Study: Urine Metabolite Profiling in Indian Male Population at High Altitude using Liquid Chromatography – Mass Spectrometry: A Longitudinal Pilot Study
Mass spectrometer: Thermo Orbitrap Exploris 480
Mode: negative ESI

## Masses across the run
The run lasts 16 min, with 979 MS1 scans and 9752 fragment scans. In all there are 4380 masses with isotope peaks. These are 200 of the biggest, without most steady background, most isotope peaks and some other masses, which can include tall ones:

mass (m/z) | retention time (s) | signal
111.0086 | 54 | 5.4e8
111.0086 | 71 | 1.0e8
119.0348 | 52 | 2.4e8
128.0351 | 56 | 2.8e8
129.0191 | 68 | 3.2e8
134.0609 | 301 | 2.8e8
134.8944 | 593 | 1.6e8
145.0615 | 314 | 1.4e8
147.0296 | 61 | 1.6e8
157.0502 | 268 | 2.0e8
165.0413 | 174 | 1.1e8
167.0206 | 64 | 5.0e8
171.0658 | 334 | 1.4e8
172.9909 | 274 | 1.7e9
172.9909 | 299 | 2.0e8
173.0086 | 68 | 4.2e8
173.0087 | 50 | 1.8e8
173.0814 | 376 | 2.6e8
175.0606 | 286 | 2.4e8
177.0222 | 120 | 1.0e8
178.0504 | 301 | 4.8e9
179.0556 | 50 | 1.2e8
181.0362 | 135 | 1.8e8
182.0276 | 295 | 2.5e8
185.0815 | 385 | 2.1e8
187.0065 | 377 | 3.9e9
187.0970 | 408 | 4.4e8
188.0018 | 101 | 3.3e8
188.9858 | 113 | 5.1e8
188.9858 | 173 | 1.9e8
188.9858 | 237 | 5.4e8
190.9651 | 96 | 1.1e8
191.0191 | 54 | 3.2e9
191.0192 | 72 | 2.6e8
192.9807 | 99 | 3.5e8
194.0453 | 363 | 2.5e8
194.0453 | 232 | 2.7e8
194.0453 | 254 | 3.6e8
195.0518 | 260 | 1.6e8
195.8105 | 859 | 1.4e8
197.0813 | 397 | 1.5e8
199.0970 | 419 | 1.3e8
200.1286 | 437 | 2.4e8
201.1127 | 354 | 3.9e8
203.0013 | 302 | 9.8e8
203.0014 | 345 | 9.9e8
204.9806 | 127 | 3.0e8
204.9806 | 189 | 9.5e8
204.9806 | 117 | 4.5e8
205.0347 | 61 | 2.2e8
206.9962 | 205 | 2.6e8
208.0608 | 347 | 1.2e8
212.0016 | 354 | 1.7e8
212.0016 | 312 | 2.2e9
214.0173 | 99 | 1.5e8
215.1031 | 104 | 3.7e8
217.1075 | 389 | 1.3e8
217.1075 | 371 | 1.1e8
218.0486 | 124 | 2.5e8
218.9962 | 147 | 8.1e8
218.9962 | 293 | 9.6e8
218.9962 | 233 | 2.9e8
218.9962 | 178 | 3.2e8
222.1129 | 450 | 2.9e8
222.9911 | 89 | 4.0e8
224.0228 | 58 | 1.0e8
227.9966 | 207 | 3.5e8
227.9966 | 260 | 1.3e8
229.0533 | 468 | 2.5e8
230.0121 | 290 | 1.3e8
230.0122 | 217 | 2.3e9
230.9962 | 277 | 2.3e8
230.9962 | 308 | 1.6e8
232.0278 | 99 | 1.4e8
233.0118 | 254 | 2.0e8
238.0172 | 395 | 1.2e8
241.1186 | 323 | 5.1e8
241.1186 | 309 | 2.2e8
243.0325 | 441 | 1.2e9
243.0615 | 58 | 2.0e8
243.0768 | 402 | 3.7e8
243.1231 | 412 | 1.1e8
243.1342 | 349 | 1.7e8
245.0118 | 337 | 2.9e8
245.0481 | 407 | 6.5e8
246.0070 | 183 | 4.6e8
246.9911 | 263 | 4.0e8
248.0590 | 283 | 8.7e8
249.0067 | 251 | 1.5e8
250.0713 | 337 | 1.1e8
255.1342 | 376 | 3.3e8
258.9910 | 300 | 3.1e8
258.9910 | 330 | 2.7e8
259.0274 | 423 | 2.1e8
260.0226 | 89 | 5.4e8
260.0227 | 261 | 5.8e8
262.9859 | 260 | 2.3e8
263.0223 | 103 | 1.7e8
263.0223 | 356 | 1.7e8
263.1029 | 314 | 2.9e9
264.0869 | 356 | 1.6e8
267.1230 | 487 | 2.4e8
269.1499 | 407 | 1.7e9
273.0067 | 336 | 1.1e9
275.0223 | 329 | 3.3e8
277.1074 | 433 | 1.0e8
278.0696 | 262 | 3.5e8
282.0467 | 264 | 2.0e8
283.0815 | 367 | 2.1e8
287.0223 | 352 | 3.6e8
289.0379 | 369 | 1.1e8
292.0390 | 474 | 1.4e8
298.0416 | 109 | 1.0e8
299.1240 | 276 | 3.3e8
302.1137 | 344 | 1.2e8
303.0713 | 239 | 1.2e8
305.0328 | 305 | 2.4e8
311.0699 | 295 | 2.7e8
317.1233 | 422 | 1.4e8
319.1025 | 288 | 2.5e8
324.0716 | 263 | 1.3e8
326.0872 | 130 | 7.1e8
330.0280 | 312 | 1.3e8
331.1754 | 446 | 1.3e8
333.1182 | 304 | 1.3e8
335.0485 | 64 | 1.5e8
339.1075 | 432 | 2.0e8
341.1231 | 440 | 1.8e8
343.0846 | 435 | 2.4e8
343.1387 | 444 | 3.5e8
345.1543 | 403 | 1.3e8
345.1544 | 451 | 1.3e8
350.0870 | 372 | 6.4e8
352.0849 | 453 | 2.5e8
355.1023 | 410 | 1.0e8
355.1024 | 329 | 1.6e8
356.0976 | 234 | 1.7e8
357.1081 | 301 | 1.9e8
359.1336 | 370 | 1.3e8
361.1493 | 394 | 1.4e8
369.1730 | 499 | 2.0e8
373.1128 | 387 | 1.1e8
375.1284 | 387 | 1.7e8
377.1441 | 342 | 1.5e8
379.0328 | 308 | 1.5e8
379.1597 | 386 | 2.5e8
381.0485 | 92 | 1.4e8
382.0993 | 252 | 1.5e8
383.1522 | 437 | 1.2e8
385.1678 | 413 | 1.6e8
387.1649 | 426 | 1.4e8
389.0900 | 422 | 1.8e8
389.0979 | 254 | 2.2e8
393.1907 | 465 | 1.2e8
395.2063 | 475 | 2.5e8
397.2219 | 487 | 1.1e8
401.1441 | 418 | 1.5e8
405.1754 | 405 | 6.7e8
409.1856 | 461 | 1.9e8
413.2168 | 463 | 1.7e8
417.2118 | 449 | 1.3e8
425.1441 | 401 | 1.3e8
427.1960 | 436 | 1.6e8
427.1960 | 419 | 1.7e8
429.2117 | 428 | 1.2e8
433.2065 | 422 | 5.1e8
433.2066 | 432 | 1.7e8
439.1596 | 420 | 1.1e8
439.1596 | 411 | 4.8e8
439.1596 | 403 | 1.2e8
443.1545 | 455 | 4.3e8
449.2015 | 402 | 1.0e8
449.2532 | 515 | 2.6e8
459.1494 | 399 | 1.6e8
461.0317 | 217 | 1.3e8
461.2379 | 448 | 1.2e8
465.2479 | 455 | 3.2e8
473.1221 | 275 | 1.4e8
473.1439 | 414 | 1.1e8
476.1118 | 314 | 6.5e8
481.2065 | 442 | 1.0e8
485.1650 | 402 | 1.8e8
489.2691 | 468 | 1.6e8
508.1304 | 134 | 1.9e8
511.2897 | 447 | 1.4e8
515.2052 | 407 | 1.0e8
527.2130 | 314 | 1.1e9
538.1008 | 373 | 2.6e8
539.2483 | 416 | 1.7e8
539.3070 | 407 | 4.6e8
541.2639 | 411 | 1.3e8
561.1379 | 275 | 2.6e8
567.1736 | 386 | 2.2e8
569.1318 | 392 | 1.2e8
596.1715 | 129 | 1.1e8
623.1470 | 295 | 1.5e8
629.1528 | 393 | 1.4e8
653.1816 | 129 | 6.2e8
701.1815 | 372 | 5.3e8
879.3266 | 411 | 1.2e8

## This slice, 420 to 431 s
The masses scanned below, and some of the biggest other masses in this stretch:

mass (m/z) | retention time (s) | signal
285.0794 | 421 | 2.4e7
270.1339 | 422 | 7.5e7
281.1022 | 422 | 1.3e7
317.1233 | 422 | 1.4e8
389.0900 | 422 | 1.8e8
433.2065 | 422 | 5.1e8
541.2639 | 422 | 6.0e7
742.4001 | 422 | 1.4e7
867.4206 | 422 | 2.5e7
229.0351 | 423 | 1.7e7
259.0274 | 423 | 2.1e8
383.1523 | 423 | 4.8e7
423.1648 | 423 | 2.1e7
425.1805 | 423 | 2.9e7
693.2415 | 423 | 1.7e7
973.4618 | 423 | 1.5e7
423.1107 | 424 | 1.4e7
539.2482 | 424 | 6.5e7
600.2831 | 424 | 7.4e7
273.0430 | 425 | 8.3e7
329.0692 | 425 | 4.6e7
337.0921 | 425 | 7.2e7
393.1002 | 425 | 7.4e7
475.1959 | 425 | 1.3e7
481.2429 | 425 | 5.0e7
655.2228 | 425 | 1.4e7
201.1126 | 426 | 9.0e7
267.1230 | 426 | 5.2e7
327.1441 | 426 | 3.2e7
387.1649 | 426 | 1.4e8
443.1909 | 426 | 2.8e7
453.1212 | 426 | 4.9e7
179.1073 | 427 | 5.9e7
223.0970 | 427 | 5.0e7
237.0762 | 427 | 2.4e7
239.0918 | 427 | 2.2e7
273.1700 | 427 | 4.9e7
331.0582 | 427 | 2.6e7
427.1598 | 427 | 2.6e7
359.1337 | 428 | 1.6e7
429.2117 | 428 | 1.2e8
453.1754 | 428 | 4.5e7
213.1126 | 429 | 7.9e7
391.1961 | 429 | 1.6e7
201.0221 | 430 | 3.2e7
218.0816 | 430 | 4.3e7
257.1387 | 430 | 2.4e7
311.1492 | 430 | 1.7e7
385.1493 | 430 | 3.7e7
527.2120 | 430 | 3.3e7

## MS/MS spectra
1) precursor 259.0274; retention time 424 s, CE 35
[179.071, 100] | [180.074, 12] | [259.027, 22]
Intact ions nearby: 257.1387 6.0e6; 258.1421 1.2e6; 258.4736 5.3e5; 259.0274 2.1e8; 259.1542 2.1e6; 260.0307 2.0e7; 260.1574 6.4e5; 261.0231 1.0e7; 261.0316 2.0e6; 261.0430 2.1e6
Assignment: Ion C10H11O6S-, likely [M-H]- of C10H12O6S; structure open. Confidence 1.00.
Assigned peaks: 179.071 C10H11O3- | 259.027 C10H11O6S- (precursor)

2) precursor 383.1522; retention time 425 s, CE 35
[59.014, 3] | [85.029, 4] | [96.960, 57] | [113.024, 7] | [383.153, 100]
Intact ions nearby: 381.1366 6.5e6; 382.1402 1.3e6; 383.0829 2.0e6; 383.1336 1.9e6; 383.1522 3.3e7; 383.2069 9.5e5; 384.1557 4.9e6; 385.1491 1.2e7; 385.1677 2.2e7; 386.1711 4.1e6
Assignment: Ion C19H27O6S-, likely [M-H]- of C19H28O6S; structure open. Confidence 0.96.
Assigned peaks: 59.014 C2H3O2- | 85.029 C4H5O2- | 96.960 HO4S- | 113.024 C5H5O3- | 383.153 C19H27O6S- (precursor)
Ranked candidates for C19H28O6S [M-H]-: 3beta-sulfooxy-16alpha-hydroxy-androst-5-en-17-one, CC12CCC3C(CC=C4CC(OS(=O)(=O)O)CCC43C)C1CC(O)C2=O, p=23% | CC12CCC3C(C(O)C=C4CC(OS(=O)(=O)O)CCC43C)C1CCC2=O, p=7% | CC12CCC3C(CC=C4CC(O)(OS(=O)(=O)O)CCC43C)C1CCC2=O, p=6% | 11-ketoetiocholanolone sulfate, CC12CC(=O)C3C(CCC4CC(OS(=O)(=O)O)CCC43C)C1CCC2=O, p=5% | 19-hydroxy-17-oxoandrost-5-en-3-yl sulfuric acid, CC12CCC3C(CC=C4CC(OS(=O)(=O)O)CCC43CO)C1CCC2=O, p=4% | something else, p=55%

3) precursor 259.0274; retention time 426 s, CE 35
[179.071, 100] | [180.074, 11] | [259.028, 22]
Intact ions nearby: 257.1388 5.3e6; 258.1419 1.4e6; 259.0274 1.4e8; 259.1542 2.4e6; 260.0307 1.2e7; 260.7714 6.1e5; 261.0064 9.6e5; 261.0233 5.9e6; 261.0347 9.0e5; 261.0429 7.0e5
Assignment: Ion C10H11O6S-, likely [M-H]- of C10H12O6S; structure open. Confidence 1.00.
Assigned peaks: 179.071 C10H11O3- | 259.028 C10H11O6S- (precursor)

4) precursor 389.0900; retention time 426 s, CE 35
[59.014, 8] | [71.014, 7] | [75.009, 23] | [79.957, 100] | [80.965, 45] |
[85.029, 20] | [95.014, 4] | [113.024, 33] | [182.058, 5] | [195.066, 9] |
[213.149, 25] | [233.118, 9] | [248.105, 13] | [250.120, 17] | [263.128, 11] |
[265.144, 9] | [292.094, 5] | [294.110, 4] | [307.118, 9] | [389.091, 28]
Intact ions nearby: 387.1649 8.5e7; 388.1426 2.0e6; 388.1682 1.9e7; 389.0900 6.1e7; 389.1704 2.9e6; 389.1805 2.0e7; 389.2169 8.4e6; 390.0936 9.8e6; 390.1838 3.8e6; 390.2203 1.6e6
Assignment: Ion C16H21O9S-, likely [M-H]- of C16H22O9S; structure open. Confidence 0.95.
Assigned peaks: 59.014 C2H3O2- | 71.014 C3H3O2- | 75.009 C2H3O3- | 80.965 HO3S- | 85.029 C4H5O2- | 95.014 C5H3O2- | 113.024 C5H5O3- | 195.066 C10H11O4- | 233.118 C14H17O3- | 248.105 C14H16O4-• | 250.120 C14H18O4-• | 263.128 C15H19O4- | 265.144 C15H21O4- | 307.118 C16H19O6- | 389.091 C16H21O9S- (precursor)

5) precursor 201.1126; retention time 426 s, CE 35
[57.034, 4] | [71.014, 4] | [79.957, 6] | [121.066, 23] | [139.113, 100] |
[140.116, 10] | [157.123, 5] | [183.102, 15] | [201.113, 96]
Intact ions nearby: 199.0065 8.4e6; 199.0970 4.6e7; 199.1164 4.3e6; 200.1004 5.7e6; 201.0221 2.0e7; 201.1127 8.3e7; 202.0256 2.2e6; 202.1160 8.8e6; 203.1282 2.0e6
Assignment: Ion formula C10H17O4-; adduct and structure open. Confidence 1.00.
Assigned peaks: 57.034 C3H5O- | 71.014 C3H3O2- | 121.066 C8H9O- | 139.113 C9H15O- | 157.123 C9H17O2- | 183.102 C10H15O3- | 201.113 C10H17O4- (precursor)

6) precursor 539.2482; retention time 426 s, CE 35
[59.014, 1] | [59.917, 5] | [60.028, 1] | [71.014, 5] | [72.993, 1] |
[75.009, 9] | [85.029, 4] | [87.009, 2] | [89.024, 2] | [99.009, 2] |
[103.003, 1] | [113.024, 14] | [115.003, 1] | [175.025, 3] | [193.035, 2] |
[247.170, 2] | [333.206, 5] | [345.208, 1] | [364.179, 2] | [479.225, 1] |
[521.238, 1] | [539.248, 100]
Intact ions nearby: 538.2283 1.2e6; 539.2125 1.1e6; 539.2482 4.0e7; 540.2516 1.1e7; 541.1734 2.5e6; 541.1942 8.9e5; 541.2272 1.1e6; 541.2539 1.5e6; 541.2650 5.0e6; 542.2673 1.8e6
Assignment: Ion C27H39O11-, likely [M-H]- of C27H40O11; structure open. Confidence 0.98.
Assigned peaks: 59.014 C2H3O2- | 71.014 C3H3O2- | 72.993 C2HO3- | 75.009 C2H3O3- | 85.029 C4H5O2- | 87.009 C3H3O3- | 89.024 C3H5O3- | 99.009 C4H3O3- | 103.003 C3H3O4- | 113.024 C5H5O3- | 115.003 C4H3O4- | 175.025 C6H7O6- | 193.035 C6H9O7- | 247.170 C16H23O2- | 333.206 C20H29O4- | 521.238 C27H37O10- | 539.248 C27H39O11- (precursor)
Ranked candidates for C27H40O11 [M-H]-: CC12CCC(O)CC1CCC1C2C(=O)CC2(C)C1CCC2(O)C(=O)COC1OC(C(=O)O)C(O)C(O)C1O, p=34% | CC12CCC(OC3OC(C(=O)O)C(O)C(O)C3O)CC1CCC1C2C(=O)CC2(C)C1CCC2(O)C(=O)CO, p=6% | Tetrahydroaldosterone-3-glucuronide, CC12CCC(OC3OC(C(=O)O)C(O)C(O)C3O)CC1CCC1C2C2CC3(C(O)O2)C(C(=O)CO)CCC13, p=4% | something else, p=56%

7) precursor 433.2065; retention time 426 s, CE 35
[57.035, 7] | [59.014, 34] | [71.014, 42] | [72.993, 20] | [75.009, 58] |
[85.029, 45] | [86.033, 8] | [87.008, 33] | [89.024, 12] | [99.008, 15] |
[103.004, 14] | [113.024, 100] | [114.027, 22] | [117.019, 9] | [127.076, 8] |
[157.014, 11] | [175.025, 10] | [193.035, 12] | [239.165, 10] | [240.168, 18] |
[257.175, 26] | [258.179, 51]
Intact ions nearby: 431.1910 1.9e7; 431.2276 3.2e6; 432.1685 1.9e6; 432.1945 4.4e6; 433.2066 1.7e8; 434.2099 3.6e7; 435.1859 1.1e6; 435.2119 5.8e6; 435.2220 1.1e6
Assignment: Ion C20H33O10-, likely [M-H]- of C20H34O10; structure open. Confidence 0.97.
Assigned peaks: 57.035 C3H5O- | 59.014 C2H3O2- | 71.014 C3H3O2- | 72.993 C2HO3- | 75.009 C2H3O3- | 85.029 C4H5O2- | 87.008 C3H3O3- | 89.024 C3H5O3- | 99.008 C4H3O3- | 103.004 C3H3O4- | 113.024 C5H5O3- | 117.019 C4H5O4- | 127.076 C7H11O2- | 157.014 C6H5O5- | 175.025 C6H7O6- | 193.035 C6H9O7- | 239.165 C14H23O3- | 257.175 C14H25O4-

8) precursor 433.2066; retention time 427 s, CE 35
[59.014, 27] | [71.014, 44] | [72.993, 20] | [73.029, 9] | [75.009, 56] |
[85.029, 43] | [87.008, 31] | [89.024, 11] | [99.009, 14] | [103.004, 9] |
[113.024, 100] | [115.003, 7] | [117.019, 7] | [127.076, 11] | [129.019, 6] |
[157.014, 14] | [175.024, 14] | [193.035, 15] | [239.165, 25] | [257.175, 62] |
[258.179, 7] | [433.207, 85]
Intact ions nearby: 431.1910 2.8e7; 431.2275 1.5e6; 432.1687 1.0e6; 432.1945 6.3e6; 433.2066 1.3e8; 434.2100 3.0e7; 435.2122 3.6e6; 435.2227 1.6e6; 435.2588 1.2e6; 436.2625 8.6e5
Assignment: Ion C20H33O10-, likely [M-H]- of C20H34O10; structure open. Confidence 0.98.
Assigned peaks: 59.014 C2H3O2- | 71.014 C3H3O2- | 72.993 C2HO3- | 73.029 C3H5O2- | 75.009 C2H3O3- | 85.029 C4H5O2- | 87.008 C3H3O3- | 89.024 C3H5O3- | 99.009 C4H3O3- | 103.004 C3H3O4- | 113.024 C5H5O3- | 115.003 C4H3O4- | 117.019 C4H5O4- | 127.076 C7H11O2- | 129.019 C5H5O4- | 157.014 C6H5O5- | 175.024 C6H7O6- | 193.035 C6H9O7- | 239.165 C14H23O3- | 257.175 C14H25O4- | 433.207 C20H33O10- (precursor)

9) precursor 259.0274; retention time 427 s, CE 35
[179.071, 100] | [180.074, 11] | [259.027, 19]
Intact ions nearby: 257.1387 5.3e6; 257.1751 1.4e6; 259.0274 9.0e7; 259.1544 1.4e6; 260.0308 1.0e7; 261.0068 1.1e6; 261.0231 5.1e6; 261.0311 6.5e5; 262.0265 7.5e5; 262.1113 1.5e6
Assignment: Ion C10H11O6S-, likely [M-H]- of C10H12O6S; structure open. Confidence 1.00.
Assigned peaks: 179.071 C10H11O3- | 259.027 C10H11O6S- (precursor)

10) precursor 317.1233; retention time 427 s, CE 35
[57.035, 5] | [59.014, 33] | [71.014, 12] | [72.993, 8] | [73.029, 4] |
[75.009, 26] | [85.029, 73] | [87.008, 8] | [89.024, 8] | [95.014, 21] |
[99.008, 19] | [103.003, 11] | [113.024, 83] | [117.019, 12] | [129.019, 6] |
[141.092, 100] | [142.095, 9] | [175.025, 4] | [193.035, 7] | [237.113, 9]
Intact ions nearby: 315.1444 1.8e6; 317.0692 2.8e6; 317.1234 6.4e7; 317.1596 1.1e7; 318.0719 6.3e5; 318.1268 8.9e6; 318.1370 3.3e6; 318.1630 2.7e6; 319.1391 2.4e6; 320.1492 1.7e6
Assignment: Ion C14H21O8-, likely [M-H]- of C14H22O8; structure open. Confidence 0.99.
Assigned peaks: 57.035 C3H5O- | 59.014 C2H3O2- | 71.014 C3H3O2- | 72.993 C2HO3- | 73.029 C3H5O2- | 75.009 C2H3O3- | 85.029 C4H5O2- | 87.008 C3H3O3- | 89.024 C3H5O3- | 95.014 C5H3O2- | 99.008 C4H3O3- | 103.003 C3H3O4- | 113.024 C5H5O3- | 117.019 C4H5O4- | 129.019 C5H5O4- | 141.092 C8H13O2- | 175.025 C6H7O6- | 193.035 C6H9O7- | 237.113 C13H17O4-

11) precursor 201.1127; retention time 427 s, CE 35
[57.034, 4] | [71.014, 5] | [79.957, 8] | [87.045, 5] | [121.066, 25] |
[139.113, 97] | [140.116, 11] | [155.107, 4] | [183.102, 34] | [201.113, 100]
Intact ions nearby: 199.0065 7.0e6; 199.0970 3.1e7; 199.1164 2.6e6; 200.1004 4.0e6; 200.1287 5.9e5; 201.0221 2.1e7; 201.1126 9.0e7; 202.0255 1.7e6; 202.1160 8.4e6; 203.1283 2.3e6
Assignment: Ion formula C10H17O4-; adduct and structure open. Confidence 1.00.
Assigned peaks: 57.034 C3H5O- | 71.014 C3H3O2- | 87.045 C4H7O2- | 121.066 C8H9O- | 139.113 C9H15O- | 155.107 C9H15O2- | 183.102 C10H15O3- | 201.113 C10H17O4- (precursor)

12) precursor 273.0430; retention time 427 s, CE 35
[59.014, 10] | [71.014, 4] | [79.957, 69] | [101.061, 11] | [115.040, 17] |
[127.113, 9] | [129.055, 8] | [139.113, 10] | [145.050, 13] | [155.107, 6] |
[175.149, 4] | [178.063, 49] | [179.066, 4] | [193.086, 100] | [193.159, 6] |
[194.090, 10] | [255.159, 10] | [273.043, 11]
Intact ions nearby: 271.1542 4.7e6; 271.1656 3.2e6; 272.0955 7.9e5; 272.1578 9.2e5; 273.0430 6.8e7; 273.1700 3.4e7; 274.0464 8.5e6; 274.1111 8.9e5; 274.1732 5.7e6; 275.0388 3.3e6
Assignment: Ion formula C11H13O6S-; adduct and structure open. Confidence 1.00. Class: Organic sulfuric acids and derivatives.
Assigned peaks: 59.014 C2H3O2- | 71.014 C3H3O2- | 101.061 C5H9O2- | 115.040 C5H7O3- | 129.055 C6H9O3- | 145.050 C6H9O4- | 178.063 C10H10O3-• | 193.086 C11H13O3- | 273.043 C11H13O6S- (precursor)

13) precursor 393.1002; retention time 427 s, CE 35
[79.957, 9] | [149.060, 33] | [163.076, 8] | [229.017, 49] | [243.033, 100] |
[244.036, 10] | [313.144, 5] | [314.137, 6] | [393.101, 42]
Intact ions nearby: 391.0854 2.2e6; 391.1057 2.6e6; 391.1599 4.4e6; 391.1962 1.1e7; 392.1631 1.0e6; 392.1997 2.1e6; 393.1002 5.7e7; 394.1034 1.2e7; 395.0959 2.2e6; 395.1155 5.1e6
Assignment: Ion formula C19H21O7S-; adduct and structure open. Confidence 0.97.
Assigned peaks: 149.060 C9H9O2- | 163.076 C10H11O2- | 229.017 C9H9O5S- | 243.033 C10H11O5S- | 313.144 C19H21O4- | 393.101 C19H21O7S- (precursor)

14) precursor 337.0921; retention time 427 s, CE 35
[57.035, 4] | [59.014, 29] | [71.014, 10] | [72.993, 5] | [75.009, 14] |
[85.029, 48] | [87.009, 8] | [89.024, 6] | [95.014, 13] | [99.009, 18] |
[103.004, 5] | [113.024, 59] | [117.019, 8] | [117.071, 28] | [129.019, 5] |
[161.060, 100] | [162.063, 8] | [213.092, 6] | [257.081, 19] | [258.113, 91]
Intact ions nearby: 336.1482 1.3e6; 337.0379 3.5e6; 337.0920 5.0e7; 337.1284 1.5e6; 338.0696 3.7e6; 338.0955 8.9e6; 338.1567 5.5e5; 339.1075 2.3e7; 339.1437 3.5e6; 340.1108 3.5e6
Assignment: Ion C16H17O8-, likely [M-H]- of C16H18O8; structure open. Confidence 0.98.
Assigned peaks: 57.035 C3H5O- | 59.014 C2H3O2- | 71.014 C3H3O2- | 72.993 C2HO3- | 75.009 C2H3O3- | 85.029 C4H5O2- | 87.009 C3H3O3- | 89.024 C3H5O3- | 95.014 C5H3O2- | 99.009 C4H3O3- | 103.004 C3H3O4- | 113.024 C5H5O3- | 117.019 C4H5O4- | 117.071 C9H9- | 129.019 C5H5O4- | 161.060 C10H9O2- | 213.092 C14H13O2- | 257.081 C15H13O4-

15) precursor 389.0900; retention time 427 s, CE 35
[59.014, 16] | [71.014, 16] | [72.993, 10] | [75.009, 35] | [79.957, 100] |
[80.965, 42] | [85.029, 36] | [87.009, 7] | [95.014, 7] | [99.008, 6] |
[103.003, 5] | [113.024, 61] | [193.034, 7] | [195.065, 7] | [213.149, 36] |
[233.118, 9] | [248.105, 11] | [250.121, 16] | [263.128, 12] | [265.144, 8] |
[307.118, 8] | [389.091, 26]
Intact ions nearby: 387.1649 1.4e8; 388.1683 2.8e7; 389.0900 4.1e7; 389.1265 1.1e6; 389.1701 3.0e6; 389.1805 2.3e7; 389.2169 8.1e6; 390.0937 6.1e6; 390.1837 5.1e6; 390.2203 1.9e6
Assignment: Ion C16H21O9S-, likely [M+HCOO]- of C15H20O7S; structure open. Another ion of the same compound would help confirm this. Confidence 0.89.
Assigned peaks: 59.014 C2H3O2- | 71.014 C3H3O2- | 72.993 C2HO3- | 75.009 C2H3O3- | 80.965 HO3S- | 85.029 C4H5O2- | 87.009 C3H3O3- | 95.014 C5H3O2- | 99.008 C4H3O3- | 103.003 C3H3O4- | 113.024 C5H5O3- | 193.034 C6H9O7- | 195.065 C10H11O4- | 233.118 C14H17O3- | 248.105 C14H16O4-• | 250.121 C14H18O4-• | 263.128 C15H19O4- | 265.144 C15H21O4- | 307.118 C16H19O6- | 389.091 C16H21O9S- (precursor)

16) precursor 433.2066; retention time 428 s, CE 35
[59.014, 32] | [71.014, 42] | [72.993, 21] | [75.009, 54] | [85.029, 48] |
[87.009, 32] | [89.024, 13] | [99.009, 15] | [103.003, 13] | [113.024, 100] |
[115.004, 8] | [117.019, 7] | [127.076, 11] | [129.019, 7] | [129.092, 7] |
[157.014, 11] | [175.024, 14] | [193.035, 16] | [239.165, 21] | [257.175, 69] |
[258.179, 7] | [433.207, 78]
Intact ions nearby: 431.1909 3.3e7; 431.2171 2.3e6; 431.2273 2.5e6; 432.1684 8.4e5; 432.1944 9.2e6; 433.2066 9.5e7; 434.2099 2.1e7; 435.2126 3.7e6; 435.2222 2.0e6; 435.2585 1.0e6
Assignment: Ion C20H33O10-, likely [M-H]- of C20H34O10; structure open. Confidence 0.98.
Assigned peaks: 59.014 C2H3O2- | 71.014 C3H3O2- | 72.993 C2HO3- | 75.009 C2H3O3- | 85.029 C4H5O2- | 87.009 C3H3O3- | 89.024 C3H5O3- | 99.009 C4H3O3- | 103.003 C3H3O4- | 113.024 C5H5O3- | 115.004 C4H3O4- | 117.019 C4H5O4- | 127.076 C7H11O2- | 129.019 C5H5O4- | 129.092 C7H13O2- | 157.014 C6H5O5- | 175.024 C6H7O6- | 193.035 C6H9O7- | 239.165 C14H23O3- | 257.175 C14H25O4- | 433.207 C20H33O10- (precursor)

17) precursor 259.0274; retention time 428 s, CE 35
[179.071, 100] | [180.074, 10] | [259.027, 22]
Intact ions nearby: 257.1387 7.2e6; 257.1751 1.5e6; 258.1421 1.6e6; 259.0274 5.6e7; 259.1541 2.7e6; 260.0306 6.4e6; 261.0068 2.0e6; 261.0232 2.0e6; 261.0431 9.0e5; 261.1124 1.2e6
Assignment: Ion formula C10H11O6S-; adduct and structure open. Confidence 1.00.
Assigned peaks: 179.071 C10H11O3- | 259.027 C10H11O6S- (precursor)

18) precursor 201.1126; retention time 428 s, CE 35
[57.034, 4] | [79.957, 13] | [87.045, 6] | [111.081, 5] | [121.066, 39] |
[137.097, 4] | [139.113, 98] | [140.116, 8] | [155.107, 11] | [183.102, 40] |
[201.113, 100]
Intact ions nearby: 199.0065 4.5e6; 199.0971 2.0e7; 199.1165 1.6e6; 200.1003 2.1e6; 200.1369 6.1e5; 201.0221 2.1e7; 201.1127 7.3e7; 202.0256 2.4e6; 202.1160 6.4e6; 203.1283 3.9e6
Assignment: Ion formula C10H17O4-; adduct and structure open. Confidence 1.00. Class: Fatty Acyls.
Assigned peaks: 57.034 C3H5O- | 87.045 C4H7O2- | 111.081 C7H11O- | 121.066 C8H9O- | 137.097 C9H13O- | 139.113 C9H15O- | 155.107 C9H15O2- | 183.102 C10H15O3- | 201.113 C10H17O4- (precursor)

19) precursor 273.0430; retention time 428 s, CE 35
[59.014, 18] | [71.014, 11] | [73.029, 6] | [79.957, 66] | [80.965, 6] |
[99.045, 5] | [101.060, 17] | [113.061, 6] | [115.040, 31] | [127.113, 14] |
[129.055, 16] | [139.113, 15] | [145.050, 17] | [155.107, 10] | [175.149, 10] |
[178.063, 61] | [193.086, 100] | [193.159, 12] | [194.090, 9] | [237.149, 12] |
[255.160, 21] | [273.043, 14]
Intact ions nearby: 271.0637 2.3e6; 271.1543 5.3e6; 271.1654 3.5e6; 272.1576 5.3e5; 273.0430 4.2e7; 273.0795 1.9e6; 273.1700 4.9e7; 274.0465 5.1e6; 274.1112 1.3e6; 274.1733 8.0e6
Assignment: Ion C11H13O6S-, likely [M-H]- of C11H14O6S; structure open. Confidence 1.00.
Assigned peaks: 59.014 C2H3O2- | 71.014 C3H3O2- | 73.029 C3H5O2- | 80.965 HO3S- | 99.045 C5H7O2- | 101.060 C5H9O2- | 113.061 C6H9O2- | 115.040 C5H7O3- | 129.055 C6H9O3- | 145.050 C6H9O4- | 178.063 C10H10O3-• | 193.086 C11H13O3- | 273.043 C11H13O6S- (precursor)
Ranked candidates for C11H14O6S [M-H]-: (2,6-dimethoxy-4-prop-2-enylphenyl) hydrogen sulfate, C=CCc1cc(OC)c(OS(=O)(=O)O)c(OC)c1, p=27% | something else, p=73%

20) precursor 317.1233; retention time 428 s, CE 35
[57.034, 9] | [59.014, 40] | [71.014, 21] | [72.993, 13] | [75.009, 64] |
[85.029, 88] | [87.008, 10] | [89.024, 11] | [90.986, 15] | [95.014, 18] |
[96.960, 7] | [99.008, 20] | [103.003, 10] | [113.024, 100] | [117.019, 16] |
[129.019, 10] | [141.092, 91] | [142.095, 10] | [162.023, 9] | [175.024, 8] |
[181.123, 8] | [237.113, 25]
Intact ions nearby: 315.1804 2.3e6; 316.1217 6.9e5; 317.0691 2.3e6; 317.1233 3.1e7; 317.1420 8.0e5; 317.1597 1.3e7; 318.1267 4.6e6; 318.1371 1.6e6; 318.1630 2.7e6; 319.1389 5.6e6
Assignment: Ion C14H21O8-, likely [M-H]- of C14H22O8; structure open. Confidence 0.98.
Assigned peaks: 57.034 C3H5O- | 59.014 C2H3O2- | 71.014 C3H3O2- | 72.993 C2HO3- | 75.009 C2H3O3- | 85.029 C4H5O2- | 87.008 C3H3O3- | 89.024 C3H5O3- | 95.014 C5H3O2- | 99.008 C4H3O3- | 103.003 C3H3O4- | 113.024 C5H5O3- | 117.019 C4H5O4- | 129.019 C5H5O4- | 141.092 C8H13O2- | 175.024 C6H7O6- | 181.123 C11H17O2- | 237.113 C13H17O4-

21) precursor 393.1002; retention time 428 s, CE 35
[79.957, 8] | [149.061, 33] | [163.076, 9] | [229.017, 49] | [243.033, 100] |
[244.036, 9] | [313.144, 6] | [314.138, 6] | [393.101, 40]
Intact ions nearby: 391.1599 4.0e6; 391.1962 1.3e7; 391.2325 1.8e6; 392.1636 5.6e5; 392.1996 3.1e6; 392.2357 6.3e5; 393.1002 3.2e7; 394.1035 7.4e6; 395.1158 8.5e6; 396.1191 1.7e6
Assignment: Ion formula C19H21O7S-; adduct and structure open. Confidence 0.97.
Assigned peaks: 149.061 C9H9O2- | 163.076 C10H11O2- | 229.017 C9H9O5S- | 243.033 C10H11O5S- | 313.144 C19H21O4- | 393.101 C19H21O7S- (precursor)

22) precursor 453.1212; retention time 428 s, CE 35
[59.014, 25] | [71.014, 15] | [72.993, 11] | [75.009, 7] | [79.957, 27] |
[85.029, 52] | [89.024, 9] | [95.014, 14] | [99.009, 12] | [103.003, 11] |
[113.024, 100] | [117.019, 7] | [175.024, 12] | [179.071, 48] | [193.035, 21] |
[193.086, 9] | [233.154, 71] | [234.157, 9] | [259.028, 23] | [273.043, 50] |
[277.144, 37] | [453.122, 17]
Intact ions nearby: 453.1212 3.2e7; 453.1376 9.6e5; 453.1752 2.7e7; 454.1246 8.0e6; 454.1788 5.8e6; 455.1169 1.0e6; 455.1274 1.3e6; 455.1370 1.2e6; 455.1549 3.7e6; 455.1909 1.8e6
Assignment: Ion C21H25O9S-, likely [M+CH3COO]- of C19H22O7S; structure open. Another ion of the same compound would help confirm this. Confidence 0.88.
Assigned peaks: 59.014 C2H3O2- | 71.014 C3H3O2- | 72.993 C2HO3- | 75.009 C2H3O3- | 85.029 C4H5O2- | 89.024 C3H5O3- | 95.014 C5H3O2- | 99.009 C4H3O3- | 103.003 C3H3O4- | 113.024 C5H5O3- | 117.019 C4H5O4- | 175.024 C6H7O6- | 179.071 C10H11O3- | 193.035 C6H9O7- | 193.086 C11H13O3- | 233.154 C15H21O2- | 259.028 C10H11O6S- | 273.043 C11H13O6S- | 277.144 C16H21O4- | 453.122 C21H25O9S- (precursor)

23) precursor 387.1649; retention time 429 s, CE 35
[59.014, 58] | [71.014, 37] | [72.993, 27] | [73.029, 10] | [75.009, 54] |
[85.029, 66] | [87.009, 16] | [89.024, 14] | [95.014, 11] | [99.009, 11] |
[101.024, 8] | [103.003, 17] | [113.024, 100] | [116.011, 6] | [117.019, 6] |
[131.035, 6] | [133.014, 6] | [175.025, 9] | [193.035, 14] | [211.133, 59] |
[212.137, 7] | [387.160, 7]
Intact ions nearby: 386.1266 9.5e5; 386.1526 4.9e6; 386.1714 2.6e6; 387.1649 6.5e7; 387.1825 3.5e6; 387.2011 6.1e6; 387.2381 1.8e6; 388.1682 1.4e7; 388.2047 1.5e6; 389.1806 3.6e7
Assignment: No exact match. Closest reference: 16-Glucuronide-estriol, CC12CCC3c4ccc(O)cc4CCC3C1CC(OC1OC(C(=O)O)C(O)C(O)C1O)C2O ([M-H]- 463.1974), shifted by -76.0313 (-C6H4). So [M-H]- of C18H28O9. Treat the relationship as a lead only.
Assigned peaks: 59.014 C2H3O2- | 71.014 C3H3O2- | 72.993 C2HO3- | 73.029 C3H5O2- | 75.009 C2H3O3- | 85.029 C4H5O2- | 87.009 C3H3O3- | 95.014 C5H3O2- | 99.009 C4H3O3- | 101.024 C4H5O3- | 113.024 C5H5O3- | 117.019 C4H5O4- | 175.025 C6H7O6- | 211.133 C12H19O3-

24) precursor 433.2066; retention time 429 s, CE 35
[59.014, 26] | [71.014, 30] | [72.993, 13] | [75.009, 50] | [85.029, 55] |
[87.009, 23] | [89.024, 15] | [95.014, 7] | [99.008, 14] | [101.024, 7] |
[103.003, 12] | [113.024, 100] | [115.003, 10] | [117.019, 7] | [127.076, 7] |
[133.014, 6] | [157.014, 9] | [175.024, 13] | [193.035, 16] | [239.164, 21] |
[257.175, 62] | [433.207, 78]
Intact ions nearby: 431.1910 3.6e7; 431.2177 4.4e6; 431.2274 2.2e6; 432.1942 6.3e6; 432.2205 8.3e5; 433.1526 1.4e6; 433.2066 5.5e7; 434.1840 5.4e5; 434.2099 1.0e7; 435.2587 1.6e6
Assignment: Ion formula C20H33O10-; adduct and structure open. Confidence 1.00.
Assigned peaks: 59.014 C2H3O2- | 71.014 C3H3O2- | 72.993 C2HO3- | 75.009 C2H3O3- | 85.029 C4H5O2- | 87.009 C3H3O3- | 89.024 C3H5O3- | 95.014 C5H3O2- | 99.008 C4H3O3- | 101.024 C4H5O3- | 103.003 C3H3O4- | 113.024 C5H5O3- | 115.003 C4H3O4- | 117.019 C4H5O4- | 127.076 C7H11O2- | 133.014 C4H5O5- | 157.014 C6H5O5- | 175.024 C6H7O6- | 193.035 C6H9O7- | 239.164 C14H23O3- | 257.175 C14H25O4- | 433.207 C20H33O10- (precursor)

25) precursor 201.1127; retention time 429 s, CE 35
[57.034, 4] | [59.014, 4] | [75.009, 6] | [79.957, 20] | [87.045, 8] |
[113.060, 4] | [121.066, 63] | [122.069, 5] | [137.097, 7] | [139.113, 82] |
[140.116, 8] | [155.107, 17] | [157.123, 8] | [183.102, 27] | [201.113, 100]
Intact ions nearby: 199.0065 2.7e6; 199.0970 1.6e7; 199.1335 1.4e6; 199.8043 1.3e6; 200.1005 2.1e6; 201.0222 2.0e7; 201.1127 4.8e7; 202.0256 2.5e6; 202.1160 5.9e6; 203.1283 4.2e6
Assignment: Ion formula C10H17O4-; adduct and structure open. Confidence 1.00. Class: Fatty Acyls.
Assigned peaks: 57.034 C3H5O- | 59.014 C2H3O2- | 75.009 C2H3O3- | 87.045 C4H7O2- | 113.060 C6H9O2- | 121.066 C8H9O- | 137.097 C9H13O- | 139.113 C9H15O- | 155.107 C9H15O2- | 157.123 C9H17O2- | 183.102 C10H15O3- | 201.113 C10H17O4- (precursor)

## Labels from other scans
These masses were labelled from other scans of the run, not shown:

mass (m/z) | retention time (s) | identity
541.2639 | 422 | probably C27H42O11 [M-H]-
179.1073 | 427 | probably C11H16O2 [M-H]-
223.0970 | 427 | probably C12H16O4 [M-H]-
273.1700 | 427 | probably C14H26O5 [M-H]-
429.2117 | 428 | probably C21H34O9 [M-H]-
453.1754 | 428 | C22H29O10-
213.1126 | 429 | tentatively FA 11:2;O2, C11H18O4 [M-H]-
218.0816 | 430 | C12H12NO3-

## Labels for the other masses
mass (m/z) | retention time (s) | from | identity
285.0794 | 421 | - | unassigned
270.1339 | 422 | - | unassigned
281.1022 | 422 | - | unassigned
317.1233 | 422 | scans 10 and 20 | probably C14H22O8 [M-H]-
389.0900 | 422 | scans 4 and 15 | probably C16H22O9S [M-H]-
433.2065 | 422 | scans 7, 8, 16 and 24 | probably C20H34O10 [M-H]-
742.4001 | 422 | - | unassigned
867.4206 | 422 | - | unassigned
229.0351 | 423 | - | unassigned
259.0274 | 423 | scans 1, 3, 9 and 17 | probably C10H12O6S [M-H]-
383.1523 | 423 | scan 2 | probably C19H28O6S [M-H]-
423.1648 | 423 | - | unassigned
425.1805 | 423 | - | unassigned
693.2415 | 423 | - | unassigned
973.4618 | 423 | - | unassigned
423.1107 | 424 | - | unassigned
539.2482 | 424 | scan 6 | probably C27H40O11 [M-H]-
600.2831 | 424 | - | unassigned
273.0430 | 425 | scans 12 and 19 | probably C11H14O6S [M-H]-
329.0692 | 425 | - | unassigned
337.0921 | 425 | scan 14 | probably C16H18O8 [M-H]-
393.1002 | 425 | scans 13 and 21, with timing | probably [M-H]- of the molecule that gives 453.1212 (C19H22O7S)
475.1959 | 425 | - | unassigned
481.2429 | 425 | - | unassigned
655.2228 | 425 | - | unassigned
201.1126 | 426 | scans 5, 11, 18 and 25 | C10H17O4-
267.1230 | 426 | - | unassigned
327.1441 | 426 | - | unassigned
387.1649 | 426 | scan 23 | probably C18H28O9 [M-H]-
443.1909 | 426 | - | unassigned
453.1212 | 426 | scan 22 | probably C19H22O7S [M+CH3COO]-
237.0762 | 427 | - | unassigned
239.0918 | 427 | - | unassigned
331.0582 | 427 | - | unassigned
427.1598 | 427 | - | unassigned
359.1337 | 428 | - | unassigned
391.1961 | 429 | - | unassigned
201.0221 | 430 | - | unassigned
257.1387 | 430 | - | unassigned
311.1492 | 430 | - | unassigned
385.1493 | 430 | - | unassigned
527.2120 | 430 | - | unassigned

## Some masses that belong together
- At 426 s, 2 masses probably come from one molecule, C19H22O7S: 453.1212 [M+CH3COO]- and 393.1002 [M-H]-.